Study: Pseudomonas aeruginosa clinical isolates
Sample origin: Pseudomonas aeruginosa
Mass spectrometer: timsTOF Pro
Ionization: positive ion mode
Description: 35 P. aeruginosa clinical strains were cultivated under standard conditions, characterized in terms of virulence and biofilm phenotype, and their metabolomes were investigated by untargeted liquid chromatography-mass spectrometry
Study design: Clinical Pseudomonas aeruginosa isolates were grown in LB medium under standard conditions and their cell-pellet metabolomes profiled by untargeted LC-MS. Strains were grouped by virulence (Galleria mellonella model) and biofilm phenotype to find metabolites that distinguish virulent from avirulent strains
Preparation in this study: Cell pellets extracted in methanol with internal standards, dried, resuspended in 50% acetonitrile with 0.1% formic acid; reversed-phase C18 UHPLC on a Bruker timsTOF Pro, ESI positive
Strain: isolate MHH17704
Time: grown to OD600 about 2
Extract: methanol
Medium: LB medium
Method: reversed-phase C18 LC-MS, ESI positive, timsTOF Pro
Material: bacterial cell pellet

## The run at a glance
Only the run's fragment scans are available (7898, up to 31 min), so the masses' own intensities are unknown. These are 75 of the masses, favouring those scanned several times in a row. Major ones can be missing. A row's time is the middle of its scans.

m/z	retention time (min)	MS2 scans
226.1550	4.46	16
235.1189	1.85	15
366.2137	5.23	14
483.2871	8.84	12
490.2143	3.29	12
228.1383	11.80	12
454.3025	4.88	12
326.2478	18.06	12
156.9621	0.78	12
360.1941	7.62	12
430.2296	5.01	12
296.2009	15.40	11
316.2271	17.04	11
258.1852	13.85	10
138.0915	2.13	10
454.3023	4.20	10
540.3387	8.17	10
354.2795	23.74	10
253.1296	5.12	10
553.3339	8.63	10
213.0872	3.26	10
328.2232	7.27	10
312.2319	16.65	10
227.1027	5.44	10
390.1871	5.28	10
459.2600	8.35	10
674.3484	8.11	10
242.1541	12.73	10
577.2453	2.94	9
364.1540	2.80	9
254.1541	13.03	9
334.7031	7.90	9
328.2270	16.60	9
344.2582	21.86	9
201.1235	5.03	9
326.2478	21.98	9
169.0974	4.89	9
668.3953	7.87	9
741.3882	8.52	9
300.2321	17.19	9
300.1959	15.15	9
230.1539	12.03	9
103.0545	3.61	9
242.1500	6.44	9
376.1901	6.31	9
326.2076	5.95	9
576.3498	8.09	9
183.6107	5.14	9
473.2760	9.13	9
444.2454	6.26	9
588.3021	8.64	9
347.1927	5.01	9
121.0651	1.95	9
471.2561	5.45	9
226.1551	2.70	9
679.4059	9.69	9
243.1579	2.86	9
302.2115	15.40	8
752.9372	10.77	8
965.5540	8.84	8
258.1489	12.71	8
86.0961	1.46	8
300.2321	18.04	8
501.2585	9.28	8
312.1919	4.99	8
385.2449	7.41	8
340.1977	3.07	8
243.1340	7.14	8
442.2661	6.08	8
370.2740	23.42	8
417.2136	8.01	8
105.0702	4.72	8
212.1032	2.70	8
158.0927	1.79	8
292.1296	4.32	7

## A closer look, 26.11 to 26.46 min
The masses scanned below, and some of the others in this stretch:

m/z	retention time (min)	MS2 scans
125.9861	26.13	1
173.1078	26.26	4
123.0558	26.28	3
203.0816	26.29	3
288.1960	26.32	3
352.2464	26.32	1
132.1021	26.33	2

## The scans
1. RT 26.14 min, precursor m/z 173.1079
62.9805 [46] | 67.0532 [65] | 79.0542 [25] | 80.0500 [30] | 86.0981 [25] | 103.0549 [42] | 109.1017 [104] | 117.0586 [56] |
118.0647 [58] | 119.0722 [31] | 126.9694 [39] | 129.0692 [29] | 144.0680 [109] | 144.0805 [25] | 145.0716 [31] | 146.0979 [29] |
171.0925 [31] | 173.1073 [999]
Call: Tentative composition C11H13N2+.

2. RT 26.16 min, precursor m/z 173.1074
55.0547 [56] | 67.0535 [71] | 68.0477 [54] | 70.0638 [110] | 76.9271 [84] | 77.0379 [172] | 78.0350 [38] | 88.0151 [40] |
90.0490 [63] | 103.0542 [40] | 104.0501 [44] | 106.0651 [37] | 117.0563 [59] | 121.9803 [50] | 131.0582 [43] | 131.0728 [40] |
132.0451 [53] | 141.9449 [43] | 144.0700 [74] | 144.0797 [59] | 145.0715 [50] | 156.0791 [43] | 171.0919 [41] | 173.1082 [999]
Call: Tentative composition C11H13N2+.

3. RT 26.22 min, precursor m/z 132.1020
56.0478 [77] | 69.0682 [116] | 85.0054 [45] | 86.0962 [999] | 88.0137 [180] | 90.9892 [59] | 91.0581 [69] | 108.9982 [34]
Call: Precursor loses CH2O2 to 86.0962. Small ions: 86.0962 C5H12N+. Often a marker: 86.0962 (leucine or isoleucine immonium); isomers are possible. Tentative formulas, best first: C6H14NO2+ 0.58. The first would be C6H13NO2 as [M+H]+. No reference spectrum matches.

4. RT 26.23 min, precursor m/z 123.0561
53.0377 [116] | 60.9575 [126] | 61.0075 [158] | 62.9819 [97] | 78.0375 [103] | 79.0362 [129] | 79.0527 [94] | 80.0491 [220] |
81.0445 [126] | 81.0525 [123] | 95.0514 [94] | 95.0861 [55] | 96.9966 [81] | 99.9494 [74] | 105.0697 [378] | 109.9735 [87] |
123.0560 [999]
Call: Small ions: 81.0445 C4H5N2+, 80.0491 C5H6N+. No formula scored well. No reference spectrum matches.

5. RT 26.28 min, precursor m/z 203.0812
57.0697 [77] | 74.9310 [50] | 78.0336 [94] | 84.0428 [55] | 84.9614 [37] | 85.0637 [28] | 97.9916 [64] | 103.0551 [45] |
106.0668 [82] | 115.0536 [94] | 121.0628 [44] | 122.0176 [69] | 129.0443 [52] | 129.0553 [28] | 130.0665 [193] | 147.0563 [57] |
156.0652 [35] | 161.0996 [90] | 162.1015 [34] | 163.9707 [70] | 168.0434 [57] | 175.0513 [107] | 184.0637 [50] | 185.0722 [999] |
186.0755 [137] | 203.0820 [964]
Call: Tentatively Vasicinone, O=c1c2ccccc2nc2n1CCC2O (C11H10N2O2, [M+H]+). Estimated probability 0.57.
Peaks:
- m/z 78.0336 C5H4N+
- m/z 103.0551 C8H7+
- m/z 115.0536 C9H7+
- m/z 129.0443 C8H5N2+
- m/z 147.0563 C8H7N2O+
- m/z 175.0513 C9H7N2O2+
- m/z 185.0722 C11H9N2O+
- m/z 203.0820 C11H11N2O2+ (precursor)
Chance of each structure for C11H10N2O2 [M+H]+:
- Vasicinone, O=c1c2ccccc2nc2n1CCC2O: 0.57
- other: 0.43

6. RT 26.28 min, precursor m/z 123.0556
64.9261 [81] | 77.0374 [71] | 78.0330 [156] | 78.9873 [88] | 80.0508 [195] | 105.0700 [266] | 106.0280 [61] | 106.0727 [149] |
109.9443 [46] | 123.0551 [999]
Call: Tentative composition C6H7N2O+. The call may need more than this one scan.

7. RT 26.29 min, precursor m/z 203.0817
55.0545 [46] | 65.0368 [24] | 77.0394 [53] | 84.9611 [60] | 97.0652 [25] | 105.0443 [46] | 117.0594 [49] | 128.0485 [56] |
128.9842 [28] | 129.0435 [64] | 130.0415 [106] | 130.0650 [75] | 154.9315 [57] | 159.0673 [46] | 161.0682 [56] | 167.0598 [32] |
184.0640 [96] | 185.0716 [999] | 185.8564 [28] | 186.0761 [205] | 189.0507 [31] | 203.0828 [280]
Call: Likely Vasicinone, O=c1c2ccccc2nc2n1CCC2O or a close isomer (C11H10N2O2, [M+H]+). Estimated probability 0.89. Class: Diazanaphthalenes.
Peaks:
- m/z 55.0545 C4H7+
- m/z 77.0394 C6H5+
- m/z 105.0443 C6H5N2+
- m/z 130.0415 C9H6O+•
- m/z 130.0650 C9H8N+
- m/z 185.0716 C11H9N2O+
- m/z 203.0828 C11H11N2O2+ (precursor)
Chance of each structure for C11H10N2O2 [M+H]+:
- Vasicinone, O=c1c2ccccc2nc2n1CCC2O: 0.43
- other: 0.57

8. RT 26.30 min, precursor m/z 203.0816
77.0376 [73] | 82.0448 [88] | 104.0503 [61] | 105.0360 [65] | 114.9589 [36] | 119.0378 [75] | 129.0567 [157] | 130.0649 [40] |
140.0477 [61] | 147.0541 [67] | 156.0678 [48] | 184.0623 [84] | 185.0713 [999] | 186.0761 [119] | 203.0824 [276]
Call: [M+H]+ of C11H10N2O2, probably Vasicinone, O=c1c2ccccc2nc2n1CCC2O. Estimated probability 0.83. Class: Diazanaphthalenes. This scan alone may not settle the call.
Peaks:
- m/z 104.0503 C7H6N+
- m/z 129.0567 C9H7N+•
- m/z 185.0713 C11H9N2O+
- m/z 203.0824 C11H11N2O2+ (precursor)
Chance of each structure for C11H10N2O2 [M+H]+:
- Vasicinone, O=c1c2ccccc2nc2n1CCC2O: 0.83
- other: 0.17

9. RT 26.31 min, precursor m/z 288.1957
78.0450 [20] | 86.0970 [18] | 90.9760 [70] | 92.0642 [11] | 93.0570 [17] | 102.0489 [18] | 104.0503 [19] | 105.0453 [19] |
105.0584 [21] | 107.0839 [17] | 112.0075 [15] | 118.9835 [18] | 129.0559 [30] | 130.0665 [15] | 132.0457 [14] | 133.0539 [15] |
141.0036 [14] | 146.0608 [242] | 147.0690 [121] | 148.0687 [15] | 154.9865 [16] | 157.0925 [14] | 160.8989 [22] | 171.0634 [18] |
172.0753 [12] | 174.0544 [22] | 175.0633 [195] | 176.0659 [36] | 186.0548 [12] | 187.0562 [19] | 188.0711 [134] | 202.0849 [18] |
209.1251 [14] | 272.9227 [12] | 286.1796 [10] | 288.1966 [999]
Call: Tentative composition C18H26NO2+. The call may need more than this one scan. Estimated probability 0.74.
Peaks:
- m/z 86.0970 C5H12N+
- m/z 104.0503 C7H6N+
- m/z 146.0608 C9H8NO+
- m/z 147.0690 C9H9NO+•
- m/z 172.0753 C11H10NO+
- m/z 174.0544 C10H8NO2+
- m/z 175.0633 C10H9NO2+•
- m/z 188.0711 C11H10NO2+
- m/z 288.1966 C18H26NO2+ (precursor)

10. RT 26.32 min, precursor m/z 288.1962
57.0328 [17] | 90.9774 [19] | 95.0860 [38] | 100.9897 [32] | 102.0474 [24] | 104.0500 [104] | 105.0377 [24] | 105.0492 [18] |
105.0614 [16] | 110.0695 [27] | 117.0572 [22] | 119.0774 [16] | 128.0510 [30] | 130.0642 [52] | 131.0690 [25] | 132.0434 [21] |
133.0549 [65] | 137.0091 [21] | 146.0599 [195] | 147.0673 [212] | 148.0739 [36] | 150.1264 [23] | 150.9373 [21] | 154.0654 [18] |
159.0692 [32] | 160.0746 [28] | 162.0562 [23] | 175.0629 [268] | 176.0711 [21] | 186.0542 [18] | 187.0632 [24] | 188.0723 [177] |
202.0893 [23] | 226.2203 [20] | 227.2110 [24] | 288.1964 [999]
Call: Small ions: 104.0500 C7H6N+, 95.0860 C7H11+. No formula scored well. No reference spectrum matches.

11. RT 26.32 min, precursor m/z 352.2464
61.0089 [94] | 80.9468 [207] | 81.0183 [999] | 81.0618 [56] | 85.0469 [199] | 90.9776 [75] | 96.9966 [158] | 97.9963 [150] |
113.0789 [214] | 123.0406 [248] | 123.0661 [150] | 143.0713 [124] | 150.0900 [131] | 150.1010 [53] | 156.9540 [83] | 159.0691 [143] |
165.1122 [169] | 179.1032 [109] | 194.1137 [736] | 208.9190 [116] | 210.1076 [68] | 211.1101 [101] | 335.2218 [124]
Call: Tentative composition C18H35NNaO4+. This scan alone may not settle the call.

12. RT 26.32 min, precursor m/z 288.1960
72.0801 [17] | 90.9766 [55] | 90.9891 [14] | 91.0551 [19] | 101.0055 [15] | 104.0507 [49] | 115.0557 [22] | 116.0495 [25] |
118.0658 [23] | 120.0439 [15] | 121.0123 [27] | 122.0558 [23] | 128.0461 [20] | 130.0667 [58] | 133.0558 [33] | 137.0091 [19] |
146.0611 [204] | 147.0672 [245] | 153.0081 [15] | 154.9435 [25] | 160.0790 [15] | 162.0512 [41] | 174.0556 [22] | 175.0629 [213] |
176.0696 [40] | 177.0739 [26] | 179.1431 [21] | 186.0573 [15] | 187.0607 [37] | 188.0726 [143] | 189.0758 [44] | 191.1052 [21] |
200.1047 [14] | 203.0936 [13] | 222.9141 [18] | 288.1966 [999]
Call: Tentative composition C18H26NO2+. The call may need more than this one scan. Estimated probability 0.54.
Peaks:
- m/z 72.0801 C4H10N+
- m/z 91.0551 C7H7+
- m/z 116.0495 C8H6N+
- m/z 118.0658 C8H8N+
- m/z 120.0439 C7H6NO+
- m/z 146.0611 C9H8NO+
- m/z 147.0672 C9H9NO+•
- m/z 174.0556 C10H8NO2+
- m/z 175.0629 C10H9NO2+•
- m/z 179.1431 C12H19O+
- m/z 288.1966 C18H26NO2+ (precursor)

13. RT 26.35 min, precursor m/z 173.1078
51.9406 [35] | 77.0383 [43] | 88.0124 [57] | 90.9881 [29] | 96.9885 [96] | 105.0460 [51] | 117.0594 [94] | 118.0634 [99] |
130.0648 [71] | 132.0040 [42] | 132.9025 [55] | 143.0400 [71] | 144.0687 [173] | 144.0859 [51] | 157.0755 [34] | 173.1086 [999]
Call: Tentative composition C11H13N2+.

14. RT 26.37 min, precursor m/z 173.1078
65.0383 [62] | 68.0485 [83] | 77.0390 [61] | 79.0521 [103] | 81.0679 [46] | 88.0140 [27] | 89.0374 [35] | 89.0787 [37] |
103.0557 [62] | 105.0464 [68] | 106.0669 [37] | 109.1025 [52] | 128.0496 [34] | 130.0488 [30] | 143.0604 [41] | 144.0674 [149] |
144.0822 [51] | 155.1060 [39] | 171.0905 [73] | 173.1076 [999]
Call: Composition C11H13N2+; not identified further. This scan alone may not settle the call.

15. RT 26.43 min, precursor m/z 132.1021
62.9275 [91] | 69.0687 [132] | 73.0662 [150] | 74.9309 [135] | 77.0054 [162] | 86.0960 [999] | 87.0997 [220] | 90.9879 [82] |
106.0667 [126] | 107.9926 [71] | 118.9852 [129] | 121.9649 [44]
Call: Tentative composition C6H14NO2+. The call may need more than this one scan.

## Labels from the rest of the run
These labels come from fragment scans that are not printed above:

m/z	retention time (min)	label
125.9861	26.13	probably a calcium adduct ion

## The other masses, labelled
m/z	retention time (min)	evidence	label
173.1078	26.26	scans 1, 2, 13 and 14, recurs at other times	tentatively C11H13N2+ (perhaps background, or a peak's tail)
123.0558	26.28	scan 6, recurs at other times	tentatively C6H7N2O+ (perhaps background, or a peak's tail)
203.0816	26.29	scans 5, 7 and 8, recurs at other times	likely Vasicinone or an isomer, C11H10N2O2 [M+H]+ (perhaps background, or a peak's tail)
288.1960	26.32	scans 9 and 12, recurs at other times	tentatively C18H26NO2+ (perhaps background, or a peak's tail)
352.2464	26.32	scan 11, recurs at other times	tentatively C18H35NNaO4+ (perhaps background, or a peak's tail)
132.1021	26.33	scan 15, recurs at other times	tentatively C6H14NO2+ (perhaps background, or a peak's tail)